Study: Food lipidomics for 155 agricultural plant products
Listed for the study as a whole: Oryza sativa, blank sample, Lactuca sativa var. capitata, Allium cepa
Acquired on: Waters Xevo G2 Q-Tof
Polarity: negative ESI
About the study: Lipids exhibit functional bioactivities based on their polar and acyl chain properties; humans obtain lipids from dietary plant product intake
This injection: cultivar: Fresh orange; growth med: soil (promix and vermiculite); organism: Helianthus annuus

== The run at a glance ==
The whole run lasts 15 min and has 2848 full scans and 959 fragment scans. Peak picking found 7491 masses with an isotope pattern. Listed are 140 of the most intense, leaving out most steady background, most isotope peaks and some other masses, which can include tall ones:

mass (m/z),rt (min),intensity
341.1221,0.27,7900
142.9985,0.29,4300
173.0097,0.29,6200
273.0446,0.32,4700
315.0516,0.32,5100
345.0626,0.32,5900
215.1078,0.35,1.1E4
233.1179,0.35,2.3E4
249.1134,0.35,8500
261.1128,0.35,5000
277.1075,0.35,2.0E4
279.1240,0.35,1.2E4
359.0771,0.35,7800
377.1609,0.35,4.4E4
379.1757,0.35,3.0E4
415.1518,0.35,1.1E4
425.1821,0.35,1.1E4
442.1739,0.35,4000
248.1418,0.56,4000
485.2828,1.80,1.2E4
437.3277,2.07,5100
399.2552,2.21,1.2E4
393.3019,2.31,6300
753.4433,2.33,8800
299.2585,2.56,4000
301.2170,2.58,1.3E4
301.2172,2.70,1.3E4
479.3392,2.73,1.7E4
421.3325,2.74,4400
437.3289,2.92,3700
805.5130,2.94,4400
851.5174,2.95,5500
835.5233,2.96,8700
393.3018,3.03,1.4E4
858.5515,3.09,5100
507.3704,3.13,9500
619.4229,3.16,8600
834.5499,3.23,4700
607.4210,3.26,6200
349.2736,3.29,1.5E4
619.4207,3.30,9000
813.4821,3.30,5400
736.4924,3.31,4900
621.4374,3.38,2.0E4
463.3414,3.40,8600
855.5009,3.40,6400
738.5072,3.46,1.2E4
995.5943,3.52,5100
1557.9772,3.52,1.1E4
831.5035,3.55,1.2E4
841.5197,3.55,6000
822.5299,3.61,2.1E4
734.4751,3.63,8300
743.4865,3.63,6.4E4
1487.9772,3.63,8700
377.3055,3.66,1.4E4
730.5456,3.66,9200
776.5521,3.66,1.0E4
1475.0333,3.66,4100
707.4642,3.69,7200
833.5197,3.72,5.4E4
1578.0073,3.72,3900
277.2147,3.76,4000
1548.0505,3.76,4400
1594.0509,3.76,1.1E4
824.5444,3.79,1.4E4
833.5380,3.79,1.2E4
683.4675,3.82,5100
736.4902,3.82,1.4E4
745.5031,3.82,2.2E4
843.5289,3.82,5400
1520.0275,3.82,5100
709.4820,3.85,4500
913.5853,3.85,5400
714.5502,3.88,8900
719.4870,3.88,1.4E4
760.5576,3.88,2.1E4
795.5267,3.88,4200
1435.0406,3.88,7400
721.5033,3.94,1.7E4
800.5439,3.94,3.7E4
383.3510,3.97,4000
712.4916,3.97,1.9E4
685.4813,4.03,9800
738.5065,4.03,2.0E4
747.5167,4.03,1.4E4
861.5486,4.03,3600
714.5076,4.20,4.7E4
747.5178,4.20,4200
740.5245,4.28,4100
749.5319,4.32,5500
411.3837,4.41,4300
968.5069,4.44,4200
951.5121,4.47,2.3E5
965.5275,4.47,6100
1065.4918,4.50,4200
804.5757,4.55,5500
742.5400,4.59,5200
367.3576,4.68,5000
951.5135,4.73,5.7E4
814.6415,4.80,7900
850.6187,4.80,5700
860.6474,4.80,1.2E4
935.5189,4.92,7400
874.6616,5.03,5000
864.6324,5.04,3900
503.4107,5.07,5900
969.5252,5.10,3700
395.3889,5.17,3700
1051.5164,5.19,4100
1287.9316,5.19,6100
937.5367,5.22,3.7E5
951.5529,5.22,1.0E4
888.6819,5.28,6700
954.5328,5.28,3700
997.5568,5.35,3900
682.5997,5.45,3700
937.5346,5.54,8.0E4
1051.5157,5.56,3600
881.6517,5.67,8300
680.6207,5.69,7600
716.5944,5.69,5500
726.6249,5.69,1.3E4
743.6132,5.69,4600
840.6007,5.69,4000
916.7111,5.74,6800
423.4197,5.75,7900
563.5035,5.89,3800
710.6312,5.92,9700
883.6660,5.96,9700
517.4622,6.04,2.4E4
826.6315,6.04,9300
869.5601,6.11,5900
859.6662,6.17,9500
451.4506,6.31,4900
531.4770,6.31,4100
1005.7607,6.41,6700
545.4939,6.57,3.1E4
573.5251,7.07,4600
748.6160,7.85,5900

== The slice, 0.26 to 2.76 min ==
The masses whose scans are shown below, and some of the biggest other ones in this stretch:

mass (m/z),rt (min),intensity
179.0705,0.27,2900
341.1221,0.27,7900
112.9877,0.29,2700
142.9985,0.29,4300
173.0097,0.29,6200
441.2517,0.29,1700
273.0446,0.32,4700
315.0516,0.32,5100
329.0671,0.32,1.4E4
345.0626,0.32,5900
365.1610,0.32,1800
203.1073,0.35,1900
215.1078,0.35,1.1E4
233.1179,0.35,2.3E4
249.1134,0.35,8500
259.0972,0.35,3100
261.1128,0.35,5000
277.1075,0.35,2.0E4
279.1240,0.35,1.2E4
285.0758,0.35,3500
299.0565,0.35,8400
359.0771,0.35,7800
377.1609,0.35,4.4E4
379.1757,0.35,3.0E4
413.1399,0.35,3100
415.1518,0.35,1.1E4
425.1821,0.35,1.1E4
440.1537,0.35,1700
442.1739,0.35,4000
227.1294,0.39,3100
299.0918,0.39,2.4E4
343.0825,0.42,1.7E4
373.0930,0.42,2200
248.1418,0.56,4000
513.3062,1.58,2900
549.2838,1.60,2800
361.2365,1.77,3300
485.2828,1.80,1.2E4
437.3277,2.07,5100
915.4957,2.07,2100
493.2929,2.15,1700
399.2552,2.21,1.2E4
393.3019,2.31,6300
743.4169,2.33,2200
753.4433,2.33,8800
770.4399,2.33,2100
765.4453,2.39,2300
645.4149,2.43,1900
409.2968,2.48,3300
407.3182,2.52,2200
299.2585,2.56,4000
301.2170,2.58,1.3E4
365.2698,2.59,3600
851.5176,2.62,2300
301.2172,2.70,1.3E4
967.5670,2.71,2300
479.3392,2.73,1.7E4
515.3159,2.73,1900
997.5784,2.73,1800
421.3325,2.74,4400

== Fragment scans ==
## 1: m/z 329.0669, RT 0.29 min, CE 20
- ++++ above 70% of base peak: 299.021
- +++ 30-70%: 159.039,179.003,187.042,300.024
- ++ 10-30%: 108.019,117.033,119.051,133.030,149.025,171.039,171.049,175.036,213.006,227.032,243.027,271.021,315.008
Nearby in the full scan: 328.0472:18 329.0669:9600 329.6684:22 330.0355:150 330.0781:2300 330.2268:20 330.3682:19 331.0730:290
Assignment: Fragments: 133.030 C8H5O2-, 119.051 C8H7O-. C17H13O7-; most likely C17H14O7 as [M-H]-. No structure assigned. Much of the strong signal is not assigned to this ion.

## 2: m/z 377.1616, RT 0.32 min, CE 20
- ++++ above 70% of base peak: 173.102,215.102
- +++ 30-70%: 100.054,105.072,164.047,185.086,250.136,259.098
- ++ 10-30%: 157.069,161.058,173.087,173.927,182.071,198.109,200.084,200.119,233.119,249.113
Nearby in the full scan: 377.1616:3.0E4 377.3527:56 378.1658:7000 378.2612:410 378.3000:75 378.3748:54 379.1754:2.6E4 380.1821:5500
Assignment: Assigned product ions: 259.098 C15H15O4-, 233.119 C14H17O3-, 105.072 C8H9-. Ion formula probably C20H25O7-. Much of the strong signal is not assigned to this ion.

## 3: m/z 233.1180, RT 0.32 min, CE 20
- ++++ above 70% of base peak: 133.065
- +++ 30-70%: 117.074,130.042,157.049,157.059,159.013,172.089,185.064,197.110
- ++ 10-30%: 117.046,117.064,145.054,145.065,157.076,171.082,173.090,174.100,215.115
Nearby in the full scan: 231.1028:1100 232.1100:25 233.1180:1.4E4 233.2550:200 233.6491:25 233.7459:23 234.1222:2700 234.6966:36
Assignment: Elutes with scan 2, whose fragments include this mass, so it may be a piece broken off in the ion source. Going by this scan only: Ion formula probably C14H17O3-. Much of the strong signal is not assigned to this ion.

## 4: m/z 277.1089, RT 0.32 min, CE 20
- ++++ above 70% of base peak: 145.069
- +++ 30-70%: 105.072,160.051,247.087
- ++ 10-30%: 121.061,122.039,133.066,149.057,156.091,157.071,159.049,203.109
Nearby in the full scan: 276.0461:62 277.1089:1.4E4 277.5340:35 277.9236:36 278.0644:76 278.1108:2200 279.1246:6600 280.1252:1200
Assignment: Assigned ions: 203.109 C13H15O2-, 105.072 C8H9-. Ion formula probably C15H17O5-. Much of the strong signal is not assigned to this ion.

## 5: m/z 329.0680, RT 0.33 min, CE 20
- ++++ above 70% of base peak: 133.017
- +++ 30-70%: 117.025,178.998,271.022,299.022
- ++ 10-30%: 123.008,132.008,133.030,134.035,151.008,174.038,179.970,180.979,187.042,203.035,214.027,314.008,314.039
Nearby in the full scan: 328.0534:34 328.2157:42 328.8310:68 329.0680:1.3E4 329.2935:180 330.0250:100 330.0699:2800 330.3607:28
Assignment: C17H13O7-; most likely C17H14O7 as [M-H]-. No structure assigned. Much of the strong signal is not assigned to this ion.

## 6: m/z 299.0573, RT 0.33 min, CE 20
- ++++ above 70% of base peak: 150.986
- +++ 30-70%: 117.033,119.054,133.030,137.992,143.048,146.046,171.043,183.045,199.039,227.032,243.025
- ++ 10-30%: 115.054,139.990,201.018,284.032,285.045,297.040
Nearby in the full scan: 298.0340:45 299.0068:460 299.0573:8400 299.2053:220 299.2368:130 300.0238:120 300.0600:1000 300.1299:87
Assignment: Assigned ions: 199.039 C12H7O3-, 183.045 C12H7O2-, 133.030 C8H5O2-, 117.033 C8H5O-, 115.054 C9H7-. Ion formula probably C16H11O6-. Much of the strong signal is not assigned to this ion.

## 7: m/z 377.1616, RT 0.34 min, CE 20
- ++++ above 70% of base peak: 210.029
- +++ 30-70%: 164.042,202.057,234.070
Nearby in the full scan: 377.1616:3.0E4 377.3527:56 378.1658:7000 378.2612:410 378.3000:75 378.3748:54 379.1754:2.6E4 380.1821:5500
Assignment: Ion formula probably C20H25O7-. This scan alone may not settle the call. Much of the strong signal is not assigned to this ion.

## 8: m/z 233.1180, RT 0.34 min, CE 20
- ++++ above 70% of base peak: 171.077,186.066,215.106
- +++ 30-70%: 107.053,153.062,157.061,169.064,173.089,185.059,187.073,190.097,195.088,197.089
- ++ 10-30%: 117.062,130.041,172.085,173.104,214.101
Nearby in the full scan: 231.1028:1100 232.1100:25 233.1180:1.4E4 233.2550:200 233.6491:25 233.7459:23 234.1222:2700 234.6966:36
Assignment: Elutes with scan 2, whose fragments include this mass, so it may be a piece formed before the scan. From this scan alone: Assigned product ions: 215.106 C14H15O2-, 185.059 C12H9O2-, 169.064 C12H9O-. Ion formula probably C14H17O3-. Much of the strong signal is not assigned to this ion.

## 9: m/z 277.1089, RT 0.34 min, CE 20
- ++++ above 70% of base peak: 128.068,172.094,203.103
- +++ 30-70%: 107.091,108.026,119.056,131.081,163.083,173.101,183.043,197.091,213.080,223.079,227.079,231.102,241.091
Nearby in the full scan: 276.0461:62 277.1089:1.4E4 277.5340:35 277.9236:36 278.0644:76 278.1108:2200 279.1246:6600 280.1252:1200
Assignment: Ion formula probably C15H17O5-. Much of the strong signal is not assigned to this ion.

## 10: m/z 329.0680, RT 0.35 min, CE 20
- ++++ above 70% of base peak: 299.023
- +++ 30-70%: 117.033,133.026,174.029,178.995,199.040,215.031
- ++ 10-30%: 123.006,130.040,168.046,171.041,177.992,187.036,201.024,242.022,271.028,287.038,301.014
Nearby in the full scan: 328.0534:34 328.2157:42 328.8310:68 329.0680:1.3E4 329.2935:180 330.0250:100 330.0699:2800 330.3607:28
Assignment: C17H13O7-; most likely C17H14O7 as [M-H]-. No structure assigned. Much of the strong signal is not assigned to this ion.

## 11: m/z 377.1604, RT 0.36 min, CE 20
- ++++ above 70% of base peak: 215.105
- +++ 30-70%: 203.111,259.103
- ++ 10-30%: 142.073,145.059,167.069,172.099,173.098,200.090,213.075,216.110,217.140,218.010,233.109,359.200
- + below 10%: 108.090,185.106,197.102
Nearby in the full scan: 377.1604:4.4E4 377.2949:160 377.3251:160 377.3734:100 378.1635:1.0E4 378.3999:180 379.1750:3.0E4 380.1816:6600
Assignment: Ion formula probably C20H25O7-. This scan alone may not settle the call. Much of the strong signal is not assigned to this ion.

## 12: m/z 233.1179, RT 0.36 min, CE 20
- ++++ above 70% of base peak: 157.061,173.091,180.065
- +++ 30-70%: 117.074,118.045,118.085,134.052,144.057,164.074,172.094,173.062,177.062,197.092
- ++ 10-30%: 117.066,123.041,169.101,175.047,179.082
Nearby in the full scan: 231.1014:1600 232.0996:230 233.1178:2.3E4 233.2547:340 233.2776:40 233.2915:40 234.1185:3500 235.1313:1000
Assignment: Elutes with scan 2, whose fragments include this mass, so it may be a piece broken off in the ion source. From this scan alone: Ion formula probably C14H17O3-. Much of the strong signal is not assigned to this ion.

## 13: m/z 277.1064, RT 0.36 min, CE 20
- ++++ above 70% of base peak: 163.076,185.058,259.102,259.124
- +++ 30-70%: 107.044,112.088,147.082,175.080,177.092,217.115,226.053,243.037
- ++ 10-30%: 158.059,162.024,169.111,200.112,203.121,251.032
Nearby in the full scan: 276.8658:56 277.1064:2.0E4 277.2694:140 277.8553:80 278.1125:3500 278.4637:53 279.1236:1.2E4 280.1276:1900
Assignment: The ion is C15H17O5-. This scan alone may not settle the call. Much of the strong signal is not assigned to this ion.

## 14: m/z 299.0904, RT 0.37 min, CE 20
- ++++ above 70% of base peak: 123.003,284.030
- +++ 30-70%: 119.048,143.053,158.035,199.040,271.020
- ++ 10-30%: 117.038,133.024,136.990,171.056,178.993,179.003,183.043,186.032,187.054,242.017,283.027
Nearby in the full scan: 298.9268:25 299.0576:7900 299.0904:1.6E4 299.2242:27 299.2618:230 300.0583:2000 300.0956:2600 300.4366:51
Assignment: Elutes with scan 4, and together they fit one molecule, C13H14O3, as [M+CH3COO]- there and [M-H+CH3COONa]- here. From this scan alone: The ion is C17H15O5-. This scan alone may not settle the call. Much of the strong signal is not assigned to this ion.

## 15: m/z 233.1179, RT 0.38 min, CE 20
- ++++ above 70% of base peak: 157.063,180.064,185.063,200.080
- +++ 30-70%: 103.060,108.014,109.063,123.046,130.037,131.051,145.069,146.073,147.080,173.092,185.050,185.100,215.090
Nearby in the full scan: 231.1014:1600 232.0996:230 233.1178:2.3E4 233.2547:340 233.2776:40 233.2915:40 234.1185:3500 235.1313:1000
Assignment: Elutes with scan 2, which has this ion among its fragments, so it may be a piece formed before the scan. Going by this scan only: Ion formula probably C14H17O3-. Much of the strong signal is not assigned to this ion.

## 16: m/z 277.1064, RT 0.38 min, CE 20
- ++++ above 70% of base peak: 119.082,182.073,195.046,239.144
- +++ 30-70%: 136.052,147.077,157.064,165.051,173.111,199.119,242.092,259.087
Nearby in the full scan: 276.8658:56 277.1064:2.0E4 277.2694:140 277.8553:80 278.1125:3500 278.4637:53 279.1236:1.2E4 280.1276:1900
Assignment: The ion is C15H17O5-. This scan alone may not settle the call. Much of the strong signal is not assigned to this ion.

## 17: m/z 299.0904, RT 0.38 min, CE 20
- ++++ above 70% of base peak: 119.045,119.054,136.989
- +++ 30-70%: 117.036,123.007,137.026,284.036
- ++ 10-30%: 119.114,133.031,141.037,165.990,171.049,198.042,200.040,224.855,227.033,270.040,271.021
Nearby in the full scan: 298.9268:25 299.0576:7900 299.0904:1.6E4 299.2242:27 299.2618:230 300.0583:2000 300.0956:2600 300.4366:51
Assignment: Elutes with scan 4, and the two masses fit one molecule, C13H14O3, as [M+CH3COO]- there and [M-H+CH3COONa]- here. Without that clue: Ion formula probably C17H15O5-. This scan alone may not settle the call. Much of the strong signal is not assigned to this ion.

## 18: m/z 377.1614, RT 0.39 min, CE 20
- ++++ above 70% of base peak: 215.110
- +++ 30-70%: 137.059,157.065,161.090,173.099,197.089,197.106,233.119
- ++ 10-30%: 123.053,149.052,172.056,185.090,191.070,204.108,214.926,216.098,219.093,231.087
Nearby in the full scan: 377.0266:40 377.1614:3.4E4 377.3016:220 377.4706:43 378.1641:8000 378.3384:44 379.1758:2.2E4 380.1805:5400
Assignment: The ion is C20H25O7-. This scan alone may not settle the call. Much of the strong signal is not assigned to this ion.

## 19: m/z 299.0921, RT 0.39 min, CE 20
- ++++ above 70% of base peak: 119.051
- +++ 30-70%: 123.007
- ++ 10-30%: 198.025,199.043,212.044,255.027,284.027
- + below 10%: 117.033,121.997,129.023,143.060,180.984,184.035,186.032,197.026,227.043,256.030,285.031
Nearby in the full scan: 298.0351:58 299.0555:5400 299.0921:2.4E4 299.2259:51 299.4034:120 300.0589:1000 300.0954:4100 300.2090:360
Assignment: Appears at about the same time as scan 4, and the two masses fit one molecule, C13H14O3, as [M+CH3COO]- there and [M-H+CH3COONa]- here. Without that clue: C17H15O5-; most likely C17H16O5 as [M-H]-. No structure assigned.

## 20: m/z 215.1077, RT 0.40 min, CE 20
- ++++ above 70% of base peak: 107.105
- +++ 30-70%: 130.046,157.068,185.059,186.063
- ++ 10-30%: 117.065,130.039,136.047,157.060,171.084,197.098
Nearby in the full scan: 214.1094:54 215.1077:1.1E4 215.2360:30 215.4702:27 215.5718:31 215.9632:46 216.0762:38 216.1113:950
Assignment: Ion formula probably C14H15O2-. Another ion of the same compound would help confirm this. Much of the strong signal is not assigned to this ion.

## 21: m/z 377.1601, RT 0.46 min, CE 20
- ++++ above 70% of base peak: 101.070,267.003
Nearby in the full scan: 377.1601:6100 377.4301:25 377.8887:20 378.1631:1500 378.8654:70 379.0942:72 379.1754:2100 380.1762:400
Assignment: The ion is C20H25O7-. This scan alone may not settle the call. Much of the strong signal is not assigned to this ion.

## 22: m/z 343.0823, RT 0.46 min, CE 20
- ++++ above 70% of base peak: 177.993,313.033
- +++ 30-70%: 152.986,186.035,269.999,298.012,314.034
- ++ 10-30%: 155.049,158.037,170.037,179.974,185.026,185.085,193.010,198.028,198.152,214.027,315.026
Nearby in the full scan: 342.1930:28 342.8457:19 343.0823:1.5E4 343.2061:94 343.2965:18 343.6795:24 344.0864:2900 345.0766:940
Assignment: Fragment formulas: 313.033 C16H9O7-, 155.049 C11H7O-. C18H15O7-; most likely C18H16O7 as [M-H]-. No structure assigned.

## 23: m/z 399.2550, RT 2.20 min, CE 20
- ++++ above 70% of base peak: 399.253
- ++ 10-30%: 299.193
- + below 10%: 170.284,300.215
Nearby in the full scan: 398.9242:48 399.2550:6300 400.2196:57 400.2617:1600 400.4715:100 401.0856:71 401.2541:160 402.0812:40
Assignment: Ion formula probably C25H35O4-. This scan alone may not settle the call.

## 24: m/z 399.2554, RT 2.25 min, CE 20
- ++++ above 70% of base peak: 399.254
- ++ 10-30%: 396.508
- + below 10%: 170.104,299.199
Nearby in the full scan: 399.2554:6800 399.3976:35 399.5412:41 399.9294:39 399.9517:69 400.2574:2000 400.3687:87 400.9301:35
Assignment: Ion formula probably C25H35O4-. This scan alone may not settle the call.

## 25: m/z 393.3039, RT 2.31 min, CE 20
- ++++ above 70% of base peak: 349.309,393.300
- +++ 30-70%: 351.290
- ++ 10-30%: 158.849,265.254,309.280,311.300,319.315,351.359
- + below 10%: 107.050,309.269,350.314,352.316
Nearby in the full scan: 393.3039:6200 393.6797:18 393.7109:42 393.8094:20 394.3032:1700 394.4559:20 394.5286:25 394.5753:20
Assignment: Candidate ion formulas, none certain: C24H41O4- 0.28.

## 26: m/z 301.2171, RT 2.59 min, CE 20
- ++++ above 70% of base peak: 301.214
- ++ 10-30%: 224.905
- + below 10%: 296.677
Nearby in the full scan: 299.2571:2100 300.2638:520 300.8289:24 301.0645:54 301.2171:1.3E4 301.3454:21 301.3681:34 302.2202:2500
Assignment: Ion formula probably C18H30NaO2-. Another ion of the same compound would help confirm this.

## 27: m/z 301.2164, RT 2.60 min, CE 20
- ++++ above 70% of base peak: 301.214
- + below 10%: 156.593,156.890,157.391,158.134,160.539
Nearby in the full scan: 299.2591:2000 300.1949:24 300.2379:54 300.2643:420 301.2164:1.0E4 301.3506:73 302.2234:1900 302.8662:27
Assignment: Ion formula probably C18H30NaO2-. Another ion of the same compound would help confirm this.

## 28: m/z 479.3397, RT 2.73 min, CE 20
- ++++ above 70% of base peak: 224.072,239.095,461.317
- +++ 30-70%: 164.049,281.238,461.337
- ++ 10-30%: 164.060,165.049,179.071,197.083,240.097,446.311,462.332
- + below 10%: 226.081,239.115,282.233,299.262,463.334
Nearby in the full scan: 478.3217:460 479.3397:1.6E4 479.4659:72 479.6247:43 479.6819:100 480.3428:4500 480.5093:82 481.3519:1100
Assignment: The ion is C28H47O6-. This scan alone may not settle the call. Much of the strong signal is not assigned to this ion.

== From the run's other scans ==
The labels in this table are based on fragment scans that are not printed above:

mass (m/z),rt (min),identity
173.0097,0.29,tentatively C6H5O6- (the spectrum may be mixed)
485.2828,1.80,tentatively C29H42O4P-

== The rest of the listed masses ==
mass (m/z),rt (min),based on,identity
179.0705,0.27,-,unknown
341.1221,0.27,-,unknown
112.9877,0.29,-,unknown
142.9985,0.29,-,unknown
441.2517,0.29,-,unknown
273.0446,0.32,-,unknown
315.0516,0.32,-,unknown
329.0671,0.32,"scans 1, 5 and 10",probably C17H14O7 [M-H]- (the spectrum may be mixed)
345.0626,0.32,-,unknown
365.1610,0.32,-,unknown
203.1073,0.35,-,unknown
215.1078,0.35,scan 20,tentatively C14H15O2- (the spectrum may be mixed)
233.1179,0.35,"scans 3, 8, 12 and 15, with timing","C14H17O3-, probably an in-source fragment of the molecule that gives 377.1609 (tentatively C20H26O7)"
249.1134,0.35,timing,probably an in-source fragment of the molecule that gives 377.1609 (tentatively C20H26O7)
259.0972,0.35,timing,probably an in-source fragment of the molecule that gives 377.1609 (tentatively C20H26O7)
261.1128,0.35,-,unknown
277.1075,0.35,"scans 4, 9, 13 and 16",tentatively C15H17O5- (the spectrum may be mixed)
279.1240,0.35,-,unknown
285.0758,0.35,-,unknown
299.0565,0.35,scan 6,tentatively C16H11O6- (the spectrum may be mixed)
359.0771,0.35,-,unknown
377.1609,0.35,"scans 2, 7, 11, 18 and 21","tentatively C20H25O7- (the spectrum may be mixed), which with 413.1399, 440.1537, 233.1179, 249.1134 and 259.0972 fits [M-H]- of C20H26O7"
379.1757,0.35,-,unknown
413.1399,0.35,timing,probably [M+Cl]- of the molecule that gives 377.1609 (tentatively C20H26O7)
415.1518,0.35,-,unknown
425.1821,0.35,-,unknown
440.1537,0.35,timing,probably [M+NO3]- of the molecule that gives 377.1609 (tentatively C20H26O7)
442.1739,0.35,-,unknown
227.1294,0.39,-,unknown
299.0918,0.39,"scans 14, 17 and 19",probably C17H16O5 [M-H]-
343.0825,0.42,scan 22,probably C18H16O7 [M-H]-
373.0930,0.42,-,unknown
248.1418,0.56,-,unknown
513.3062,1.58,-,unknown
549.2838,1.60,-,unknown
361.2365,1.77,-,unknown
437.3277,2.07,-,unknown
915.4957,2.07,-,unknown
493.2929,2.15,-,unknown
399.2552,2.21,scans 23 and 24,tentatively C25H35O4-
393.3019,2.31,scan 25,unknown
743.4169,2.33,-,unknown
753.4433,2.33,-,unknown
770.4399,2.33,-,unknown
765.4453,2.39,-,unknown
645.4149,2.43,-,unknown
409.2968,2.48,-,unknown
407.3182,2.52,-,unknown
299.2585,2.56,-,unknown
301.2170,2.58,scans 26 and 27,tentatively C18H30NaO2-
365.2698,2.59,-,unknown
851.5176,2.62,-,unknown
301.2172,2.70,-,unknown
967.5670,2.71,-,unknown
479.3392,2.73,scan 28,probably C28H47O6- (the spectrum may be mixed)
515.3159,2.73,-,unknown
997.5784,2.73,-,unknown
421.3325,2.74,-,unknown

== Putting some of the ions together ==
- At 0.35 min, 6 masses probably come from one molecule, C20H26O7: 377.1609 [M-H]-, 413.1399 [M+Cl]-, 440.1537 [M+NO3]-, 233.1179 fragment, 249.1134 fragment and 259.0972 fragment.